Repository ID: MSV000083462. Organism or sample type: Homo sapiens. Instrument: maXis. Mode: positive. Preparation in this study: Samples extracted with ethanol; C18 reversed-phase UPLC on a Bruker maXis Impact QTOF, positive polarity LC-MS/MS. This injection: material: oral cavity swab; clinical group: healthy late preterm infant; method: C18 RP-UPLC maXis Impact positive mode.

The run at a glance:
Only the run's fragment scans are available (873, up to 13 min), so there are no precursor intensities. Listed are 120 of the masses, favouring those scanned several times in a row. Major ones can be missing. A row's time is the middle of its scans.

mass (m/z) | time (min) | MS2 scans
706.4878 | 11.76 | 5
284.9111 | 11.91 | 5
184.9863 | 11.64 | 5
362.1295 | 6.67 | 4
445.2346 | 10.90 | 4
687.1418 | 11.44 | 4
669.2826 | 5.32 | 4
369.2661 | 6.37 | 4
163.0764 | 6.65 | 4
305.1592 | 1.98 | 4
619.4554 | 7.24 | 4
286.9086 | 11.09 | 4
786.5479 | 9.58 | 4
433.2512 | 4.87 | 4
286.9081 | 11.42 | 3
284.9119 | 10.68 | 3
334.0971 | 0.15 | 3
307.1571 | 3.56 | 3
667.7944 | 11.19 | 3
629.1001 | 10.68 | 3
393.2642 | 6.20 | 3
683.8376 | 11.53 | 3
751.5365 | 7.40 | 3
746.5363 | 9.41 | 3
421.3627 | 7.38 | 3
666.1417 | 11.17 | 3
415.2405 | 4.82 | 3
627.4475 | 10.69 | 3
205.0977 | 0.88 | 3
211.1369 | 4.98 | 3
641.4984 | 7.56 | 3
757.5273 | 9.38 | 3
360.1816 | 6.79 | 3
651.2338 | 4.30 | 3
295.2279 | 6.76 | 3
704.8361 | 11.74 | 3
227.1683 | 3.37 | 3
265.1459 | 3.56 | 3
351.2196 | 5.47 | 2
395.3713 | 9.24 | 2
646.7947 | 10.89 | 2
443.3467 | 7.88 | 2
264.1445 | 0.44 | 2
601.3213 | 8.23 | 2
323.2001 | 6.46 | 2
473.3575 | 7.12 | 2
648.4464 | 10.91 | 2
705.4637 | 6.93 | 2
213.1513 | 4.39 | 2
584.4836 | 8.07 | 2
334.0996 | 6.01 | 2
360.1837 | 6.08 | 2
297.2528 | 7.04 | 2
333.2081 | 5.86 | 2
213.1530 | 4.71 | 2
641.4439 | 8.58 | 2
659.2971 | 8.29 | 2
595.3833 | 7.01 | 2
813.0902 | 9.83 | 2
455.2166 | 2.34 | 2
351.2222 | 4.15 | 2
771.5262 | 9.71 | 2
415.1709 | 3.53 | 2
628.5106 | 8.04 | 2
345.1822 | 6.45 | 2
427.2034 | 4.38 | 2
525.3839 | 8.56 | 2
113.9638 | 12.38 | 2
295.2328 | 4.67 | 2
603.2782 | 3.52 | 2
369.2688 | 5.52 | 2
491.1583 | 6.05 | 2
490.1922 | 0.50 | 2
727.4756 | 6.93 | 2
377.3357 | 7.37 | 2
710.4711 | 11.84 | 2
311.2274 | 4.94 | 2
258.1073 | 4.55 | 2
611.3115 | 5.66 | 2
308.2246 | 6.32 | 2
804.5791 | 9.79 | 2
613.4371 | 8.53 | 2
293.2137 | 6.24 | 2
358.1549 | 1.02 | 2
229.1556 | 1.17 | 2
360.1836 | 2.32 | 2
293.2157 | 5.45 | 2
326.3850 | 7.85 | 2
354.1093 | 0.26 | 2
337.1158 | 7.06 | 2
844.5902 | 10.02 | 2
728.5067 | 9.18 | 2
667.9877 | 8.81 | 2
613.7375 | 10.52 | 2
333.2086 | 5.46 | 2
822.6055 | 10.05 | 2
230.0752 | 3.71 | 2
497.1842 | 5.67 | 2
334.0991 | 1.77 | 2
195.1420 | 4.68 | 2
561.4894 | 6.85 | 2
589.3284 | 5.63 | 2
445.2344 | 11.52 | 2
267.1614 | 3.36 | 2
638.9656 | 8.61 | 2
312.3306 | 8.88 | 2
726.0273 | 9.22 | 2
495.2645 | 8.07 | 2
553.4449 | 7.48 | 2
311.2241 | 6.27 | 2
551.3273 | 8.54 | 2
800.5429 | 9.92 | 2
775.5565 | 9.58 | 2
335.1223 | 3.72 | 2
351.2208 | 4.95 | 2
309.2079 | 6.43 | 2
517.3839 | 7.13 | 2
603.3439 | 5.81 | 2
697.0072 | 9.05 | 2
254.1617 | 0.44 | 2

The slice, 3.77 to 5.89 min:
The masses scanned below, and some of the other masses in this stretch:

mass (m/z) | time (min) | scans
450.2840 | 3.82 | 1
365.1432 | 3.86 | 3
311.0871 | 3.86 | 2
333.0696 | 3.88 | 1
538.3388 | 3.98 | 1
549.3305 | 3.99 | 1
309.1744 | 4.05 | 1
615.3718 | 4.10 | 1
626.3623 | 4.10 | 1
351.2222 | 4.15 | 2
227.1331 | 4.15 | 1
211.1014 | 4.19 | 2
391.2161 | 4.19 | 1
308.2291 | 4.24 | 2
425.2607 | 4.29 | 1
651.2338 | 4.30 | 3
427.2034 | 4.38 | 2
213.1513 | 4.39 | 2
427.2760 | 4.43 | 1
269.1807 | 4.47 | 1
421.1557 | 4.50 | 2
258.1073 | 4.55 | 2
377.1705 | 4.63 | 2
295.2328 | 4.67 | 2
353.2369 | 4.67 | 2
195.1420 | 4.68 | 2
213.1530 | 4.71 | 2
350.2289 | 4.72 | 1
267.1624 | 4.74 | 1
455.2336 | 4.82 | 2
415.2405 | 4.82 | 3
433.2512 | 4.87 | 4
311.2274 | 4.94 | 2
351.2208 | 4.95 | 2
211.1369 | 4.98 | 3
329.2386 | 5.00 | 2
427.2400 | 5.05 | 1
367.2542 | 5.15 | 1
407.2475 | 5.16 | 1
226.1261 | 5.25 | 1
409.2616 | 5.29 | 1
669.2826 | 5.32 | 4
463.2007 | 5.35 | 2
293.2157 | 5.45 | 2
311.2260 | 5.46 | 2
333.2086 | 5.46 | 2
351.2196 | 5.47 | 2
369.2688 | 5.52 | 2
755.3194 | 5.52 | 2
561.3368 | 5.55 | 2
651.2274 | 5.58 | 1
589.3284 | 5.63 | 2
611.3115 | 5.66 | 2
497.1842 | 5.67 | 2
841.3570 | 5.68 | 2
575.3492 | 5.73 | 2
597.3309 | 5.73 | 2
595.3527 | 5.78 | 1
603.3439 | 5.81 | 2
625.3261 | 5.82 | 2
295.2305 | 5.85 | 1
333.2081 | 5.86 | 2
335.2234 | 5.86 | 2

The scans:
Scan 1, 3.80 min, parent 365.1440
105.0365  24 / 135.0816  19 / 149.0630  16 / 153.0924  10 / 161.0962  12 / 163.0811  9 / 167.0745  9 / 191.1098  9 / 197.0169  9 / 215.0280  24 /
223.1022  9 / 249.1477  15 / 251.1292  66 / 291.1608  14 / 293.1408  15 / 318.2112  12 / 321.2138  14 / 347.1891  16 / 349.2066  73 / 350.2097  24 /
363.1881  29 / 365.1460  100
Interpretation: No confident match or formula.

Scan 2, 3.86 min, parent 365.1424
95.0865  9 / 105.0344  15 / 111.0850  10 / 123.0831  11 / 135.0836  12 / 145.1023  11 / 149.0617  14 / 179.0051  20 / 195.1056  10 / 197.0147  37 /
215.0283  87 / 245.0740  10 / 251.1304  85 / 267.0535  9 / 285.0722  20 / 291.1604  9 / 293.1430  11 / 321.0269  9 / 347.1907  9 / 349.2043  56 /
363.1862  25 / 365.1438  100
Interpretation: Small ions: 145.1023 C11H13+, 95.0865 C7H11+.

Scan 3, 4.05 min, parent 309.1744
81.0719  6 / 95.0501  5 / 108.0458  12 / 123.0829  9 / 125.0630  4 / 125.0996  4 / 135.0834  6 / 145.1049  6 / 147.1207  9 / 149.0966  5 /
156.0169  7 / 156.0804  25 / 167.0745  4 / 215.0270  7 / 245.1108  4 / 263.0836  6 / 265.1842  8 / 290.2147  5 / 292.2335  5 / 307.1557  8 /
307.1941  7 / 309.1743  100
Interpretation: Neutral losses: CO2 to 265.1842, C6H10O5 to 147.1207. Small ions: 108.0458 C6H6NO+.

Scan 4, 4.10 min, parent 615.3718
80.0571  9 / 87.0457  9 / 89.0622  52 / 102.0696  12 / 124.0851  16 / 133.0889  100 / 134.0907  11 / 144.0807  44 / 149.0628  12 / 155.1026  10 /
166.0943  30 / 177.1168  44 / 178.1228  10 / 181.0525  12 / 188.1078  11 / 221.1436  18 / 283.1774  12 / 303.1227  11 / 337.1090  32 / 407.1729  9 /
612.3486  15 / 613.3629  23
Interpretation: Small ions: 87.0457 C4H7O2+.

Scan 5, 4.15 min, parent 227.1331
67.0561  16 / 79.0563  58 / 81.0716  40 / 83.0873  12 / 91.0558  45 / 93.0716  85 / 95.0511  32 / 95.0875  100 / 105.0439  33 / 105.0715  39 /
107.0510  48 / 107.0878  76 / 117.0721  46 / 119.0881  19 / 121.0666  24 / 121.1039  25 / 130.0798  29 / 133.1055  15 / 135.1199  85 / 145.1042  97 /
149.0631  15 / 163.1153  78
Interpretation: Small ions: 105.0715 C8H9+, 91.0558 C7H7+. Possible markers: 91.0558 (benzyl or tropylium).

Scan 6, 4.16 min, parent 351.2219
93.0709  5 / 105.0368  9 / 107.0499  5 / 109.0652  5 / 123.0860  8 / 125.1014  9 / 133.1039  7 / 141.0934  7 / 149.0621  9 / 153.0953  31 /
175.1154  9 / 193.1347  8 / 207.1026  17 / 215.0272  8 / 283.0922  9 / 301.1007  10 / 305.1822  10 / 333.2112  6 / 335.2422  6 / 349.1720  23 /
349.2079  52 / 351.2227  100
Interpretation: Neutral losses: H2O to 333.2112. Small ions: 93.0709 C7H9+.

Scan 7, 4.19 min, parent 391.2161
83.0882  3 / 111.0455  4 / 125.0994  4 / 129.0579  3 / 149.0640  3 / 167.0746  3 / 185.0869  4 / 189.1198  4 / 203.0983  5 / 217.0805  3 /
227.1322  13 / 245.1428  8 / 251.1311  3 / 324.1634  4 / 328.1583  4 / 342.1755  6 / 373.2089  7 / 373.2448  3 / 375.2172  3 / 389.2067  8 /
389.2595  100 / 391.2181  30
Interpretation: Tentative composition C22H31O6+. A better scan would help confirm this. Much of the strong signal is not assigned to this ion.

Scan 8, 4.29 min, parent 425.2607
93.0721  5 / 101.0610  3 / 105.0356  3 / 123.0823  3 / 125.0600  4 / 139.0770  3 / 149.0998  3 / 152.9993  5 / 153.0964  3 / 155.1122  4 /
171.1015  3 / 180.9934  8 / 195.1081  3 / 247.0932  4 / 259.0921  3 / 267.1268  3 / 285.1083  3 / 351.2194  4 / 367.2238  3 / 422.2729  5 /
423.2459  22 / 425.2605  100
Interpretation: Small ions: 123.0823 C8H11O+, 101.0610 C5H9O2+.

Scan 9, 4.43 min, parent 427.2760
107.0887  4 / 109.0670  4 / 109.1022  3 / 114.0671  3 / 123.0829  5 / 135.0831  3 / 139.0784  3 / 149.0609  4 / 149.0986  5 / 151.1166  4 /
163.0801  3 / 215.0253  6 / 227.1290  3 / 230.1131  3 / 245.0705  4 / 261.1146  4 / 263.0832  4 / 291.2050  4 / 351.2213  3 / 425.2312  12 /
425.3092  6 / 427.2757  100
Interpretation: Small ions: 109.1022 C8H13+.

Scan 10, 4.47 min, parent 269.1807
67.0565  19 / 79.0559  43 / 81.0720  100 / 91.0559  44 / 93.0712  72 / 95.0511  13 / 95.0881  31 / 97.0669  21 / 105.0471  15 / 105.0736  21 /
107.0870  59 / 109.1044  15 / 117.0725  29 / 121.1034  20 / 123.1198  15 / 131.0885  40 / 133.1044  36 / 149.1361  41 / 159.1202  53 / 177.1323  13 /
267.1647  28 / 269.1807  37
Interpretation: Small ions: 107.0870 C8H11+, 93.0712 C7H9+.

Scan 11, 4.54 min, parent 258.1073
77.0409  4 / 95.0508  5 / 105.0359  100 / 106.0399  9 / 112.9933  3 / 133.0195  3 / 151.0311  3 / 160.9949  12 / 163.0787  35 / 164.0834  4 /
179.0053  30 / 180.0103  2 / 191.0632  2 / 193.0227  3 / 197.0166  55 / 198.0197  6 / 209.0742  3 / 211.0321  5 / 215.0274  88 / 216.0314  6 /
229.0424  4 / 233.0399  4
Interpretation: Reads as calcium adduct ion (CaC10H20NO4+).

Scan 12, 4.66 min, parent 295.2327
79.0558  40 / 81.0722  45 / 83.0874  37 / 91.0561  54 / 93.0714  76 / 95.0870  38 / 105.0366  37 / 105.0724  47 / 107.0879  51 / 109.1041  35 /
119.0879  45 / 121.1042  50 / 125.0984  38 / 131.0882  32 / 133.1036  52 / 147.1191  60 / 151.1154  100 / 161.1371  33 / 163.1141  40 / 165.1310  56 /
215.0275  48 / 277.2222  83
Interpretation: Neutral losses: H2O to 277.2222. Small ions: 95.0870 C7H11+, 93.0714 C7H9+, 79.0558 C6H7+.

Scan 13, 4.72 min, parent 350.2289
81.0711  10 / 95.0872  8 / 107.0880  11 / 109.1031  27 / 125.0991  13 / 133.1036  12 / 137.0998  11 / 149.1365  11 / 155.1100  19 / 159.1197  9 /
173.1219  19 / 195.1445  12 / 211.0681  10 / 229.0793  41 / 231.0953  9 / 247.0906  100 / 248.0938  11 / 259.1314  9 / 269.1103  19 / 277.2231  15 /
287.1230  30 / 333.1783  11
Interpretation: Small ions: 81.0711 C6H9+.

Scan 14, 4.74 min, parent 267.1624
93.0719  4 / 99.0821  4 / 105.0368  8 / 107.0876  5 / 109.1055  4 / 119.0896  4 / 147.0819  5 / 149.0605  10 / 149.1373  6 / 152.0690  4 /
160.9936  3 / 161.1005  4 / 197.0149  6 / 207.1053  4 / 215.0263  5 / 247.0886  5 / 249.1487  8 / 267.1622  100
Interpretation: Tentative composition C15H23O4+. A better scan would help confirm this.

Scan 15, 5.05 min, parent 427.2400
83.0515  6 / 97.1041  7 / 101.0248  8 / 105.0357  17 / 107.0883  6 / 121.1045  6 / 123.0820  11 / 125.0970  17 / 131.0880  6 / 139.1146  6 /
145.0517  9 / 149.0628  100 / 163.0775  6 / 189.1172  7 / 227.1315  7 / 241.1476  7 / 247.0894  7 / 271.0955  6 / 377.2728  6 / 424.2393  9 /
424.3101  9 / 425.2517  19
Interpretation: Small ions: 123.0820 C8H11O+.

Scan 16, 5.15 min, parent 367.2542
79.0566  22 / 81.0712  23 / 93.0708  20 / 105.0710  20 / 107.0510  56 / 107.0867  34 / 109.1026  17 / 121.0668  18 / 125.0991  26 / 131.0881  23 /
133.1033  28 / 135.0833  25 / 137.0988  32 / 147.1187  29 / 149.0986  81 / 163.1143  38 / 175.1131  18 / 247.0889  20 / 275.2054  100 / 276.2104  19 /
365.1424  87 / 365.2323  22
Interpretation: Small ions: 147.1187 C11H15+, 109.1026 C8H13+, 107.0867 C8H11+, 105.0710 C8H9+, 93.0708 C7H9+, 81.0712 C6H9+.

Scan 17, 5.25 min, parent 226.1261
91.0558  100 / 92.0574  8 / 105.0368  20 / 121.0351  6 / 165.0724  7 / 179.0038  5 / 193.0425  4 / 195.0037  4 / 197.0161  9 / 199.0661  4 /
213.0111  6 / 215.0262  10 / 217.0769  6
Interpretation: Small ions: 91.0558 C7H7+. Possible markers: 91.0558 (benzyl or tropylium). Candidate ion formulas, none certain: C12H20NOS+ 0.10.

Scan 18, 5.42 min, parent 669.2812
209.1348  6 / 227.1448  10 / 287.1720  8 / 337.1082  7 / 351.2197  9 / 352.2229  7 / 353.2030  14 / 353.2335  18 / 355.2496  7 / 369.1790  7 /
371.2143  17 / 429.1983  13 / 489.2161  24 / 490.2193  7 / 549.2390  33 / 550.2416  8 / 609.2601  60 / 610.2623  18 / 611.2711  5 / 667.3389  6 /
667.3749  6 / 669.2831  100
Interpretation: Formula only (level 4): C36H39F3N2O7, [M+H]+.
Assigned peaks: 669.2831 = precursor | 609.2601 = C34H36F3N2O5+ loss of C2H4O2

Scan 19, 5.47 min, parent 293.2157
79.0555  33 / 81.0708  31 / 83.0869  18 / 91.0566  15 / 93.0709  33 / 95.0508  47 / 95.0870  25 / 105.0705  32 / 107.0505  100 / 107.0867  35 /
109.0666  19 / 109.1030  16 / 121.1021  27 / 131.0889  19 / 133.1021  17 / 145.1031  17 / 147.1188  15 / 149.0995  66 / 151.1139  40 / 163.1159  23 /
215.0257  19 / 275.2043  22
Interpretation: Neutral losses: H2O to 275.2043. Small ions: 93.0709 C7H9+, 83.0869 C6H11+, 81.0708 C6H9+, 79.0555 C6H7+. Candidate ion formulas, none certain: C15H33O3S+ 0.20.

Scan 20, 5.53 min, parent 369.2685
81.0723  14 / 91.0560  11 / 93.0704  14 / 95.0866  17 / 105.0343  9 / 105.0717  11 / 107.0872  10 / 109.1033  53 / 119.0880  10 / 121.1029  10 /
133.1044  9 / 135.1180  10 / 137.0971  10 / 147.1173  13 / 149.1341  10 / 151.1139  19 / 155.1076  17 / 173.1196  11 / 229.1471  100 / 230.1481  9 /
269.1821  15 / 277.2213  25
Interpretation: Small ions: 149.1341 C11H17+, 147.1173 C11H15+, 135.1180 C10H15+, 121.1029 C9H13+, 107.0872 C8H11+, 95.0866 C7H11+, 93.0704 C7H9+.

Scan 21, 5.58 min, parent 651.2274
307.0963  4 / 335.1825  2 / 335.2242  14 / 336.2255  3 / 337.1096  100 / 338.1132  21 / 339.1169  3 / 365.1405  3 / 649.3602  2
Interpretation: Composition C36H36NaO10+; not identified further.

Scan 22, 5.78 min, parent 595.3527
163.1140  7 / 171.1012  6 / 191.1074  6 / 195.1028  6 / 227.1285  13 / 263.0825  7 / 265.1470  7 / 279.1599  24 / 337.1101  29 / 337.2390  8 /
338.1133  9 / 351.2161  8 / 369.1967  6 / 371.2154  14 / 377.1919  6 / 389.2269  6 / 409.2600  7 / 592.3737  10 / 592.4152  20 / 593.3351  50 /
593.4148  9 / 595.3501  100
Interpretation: Not annotated.

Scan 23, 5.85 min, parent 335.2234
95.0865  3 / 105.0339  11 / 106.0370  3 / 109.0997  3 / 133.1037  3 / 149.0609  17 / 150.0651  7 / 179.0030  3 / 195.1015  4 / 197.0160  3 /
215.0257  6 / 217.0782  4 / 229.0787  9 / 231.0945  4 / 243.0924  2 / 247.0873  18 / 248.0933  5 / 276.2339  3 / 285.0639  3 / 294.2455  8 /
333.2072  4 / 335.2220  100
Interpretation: Tentative composition C18H32NaO4+. This spectrum alone may not be enough to confirm it.

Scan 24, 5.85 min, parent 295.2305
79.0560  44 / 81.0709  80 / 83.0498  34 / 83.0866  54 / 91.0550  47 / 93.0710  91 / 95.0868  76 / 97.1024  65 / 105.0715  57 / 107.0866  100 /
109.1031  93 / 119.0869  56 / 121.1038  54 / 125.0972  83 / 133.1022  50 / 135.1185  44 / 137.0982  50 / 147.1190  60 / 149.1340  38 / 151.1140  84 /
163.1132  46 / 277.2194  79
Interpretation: Composition C18H31O3+; not identified further.
Assigned peaks: 277.2194 = C18H29O2+ loss of H2O | 163.1132 = C11H15O+ | 149.1340 = C11H17+ | 135.1185 = C10H15+ | 133.1022 = C10H13+ | 125.0972 = C8H13O+ | 119.0869 = C9H11+ | 107.0866 = C8H11+ | 105.0715 = C8H9+ | 97.1024 = C7H13+ | 95.0868 = C7H11+ | 93.0710 = C7H9+ | 91.0550 = C7H7+ | 83.0866 = C6H11+ | 83.0498 = C5H7O+ | 81.0709 = C6H9+

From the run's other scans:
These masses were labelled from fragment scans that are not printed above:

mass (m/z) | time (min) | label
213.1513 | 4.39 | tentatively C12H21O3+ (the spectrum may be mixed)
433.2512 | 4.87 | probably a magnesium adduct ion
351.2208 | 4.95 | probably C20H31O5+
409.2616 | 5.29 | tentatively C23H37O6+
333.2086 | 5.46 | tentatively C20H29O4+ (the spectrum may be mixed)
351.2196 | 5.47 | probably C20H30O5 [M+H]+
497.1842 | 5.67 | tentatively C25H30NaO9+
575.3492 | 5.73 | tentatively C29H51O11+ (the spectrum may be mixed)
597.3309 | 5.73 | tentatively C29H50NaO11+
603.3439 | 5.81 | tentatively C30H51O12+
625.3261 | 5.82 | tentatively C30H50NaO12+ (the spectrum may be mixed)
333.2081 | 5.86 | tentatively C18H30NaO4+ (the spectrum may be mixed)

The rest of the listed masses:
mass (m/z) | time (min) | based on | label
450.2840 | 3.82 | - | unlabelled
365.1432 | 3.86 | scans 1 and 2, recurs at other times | unlabelled (perhaps background, or a peak's tail)
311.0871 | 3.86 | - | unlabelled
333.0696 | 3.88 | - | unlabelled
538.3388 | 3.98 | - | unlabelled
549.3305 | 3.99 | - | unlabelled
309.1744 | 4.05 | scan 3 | unlabelled
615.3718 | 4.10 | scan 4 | unlabelled
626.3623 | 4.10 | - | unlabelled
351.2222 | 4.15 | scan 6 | unlabelled
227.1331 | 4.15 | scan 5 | unlabelled
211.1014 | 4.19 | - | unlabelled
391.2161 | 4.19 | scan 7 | tentatively C22H31O6+ (the spectrum may be mixed)
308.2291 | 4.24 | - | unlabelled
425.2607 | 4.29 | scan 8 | unlabelled
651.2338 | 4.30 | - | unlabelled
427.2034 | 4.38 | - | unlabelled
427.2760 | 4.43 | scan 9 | unlabelled
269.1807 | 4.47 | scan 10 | unlabelled
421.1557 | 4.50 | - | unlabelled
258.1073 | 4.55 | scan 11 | probably a calcium adduct ion
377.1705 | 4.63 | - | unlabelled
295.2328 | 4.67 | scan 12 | unlabelled
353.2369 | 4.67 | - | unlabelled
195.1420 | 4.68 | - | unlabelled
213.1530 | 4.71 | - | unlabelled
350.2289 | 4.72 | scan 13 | unlabelled
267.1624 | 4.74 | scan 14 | tentatively C15H23O4+
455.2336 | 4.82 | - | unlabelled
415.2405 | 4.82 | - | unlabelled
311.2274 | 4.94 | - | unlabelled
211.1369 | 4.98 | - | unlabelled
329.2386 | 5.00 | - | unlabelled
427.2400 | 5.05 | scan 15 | unlabelled
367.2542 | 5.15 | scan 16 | unlabelled
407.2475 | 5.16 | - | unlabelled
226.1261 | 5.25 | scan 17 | unlabelled
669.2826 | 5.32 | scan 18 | probably C36H39F3N2O7 [M+H]+
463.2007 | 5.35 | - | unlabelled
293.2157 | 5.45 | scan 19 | unlabelled
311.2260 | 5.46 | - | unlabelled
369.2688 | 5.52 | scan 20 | unlabelled
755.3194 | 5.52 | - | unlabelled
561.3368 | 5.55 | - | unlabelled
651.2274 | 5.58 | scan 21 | C36H36NaO10+
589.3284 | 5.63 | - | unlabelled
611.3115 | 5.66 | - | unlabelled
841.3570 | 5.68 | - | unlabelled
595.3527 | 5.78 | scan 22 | unlabelled
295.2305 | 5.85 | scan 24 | C18H31O3+
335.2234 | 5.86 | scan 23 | tentatively C18H32NaO4+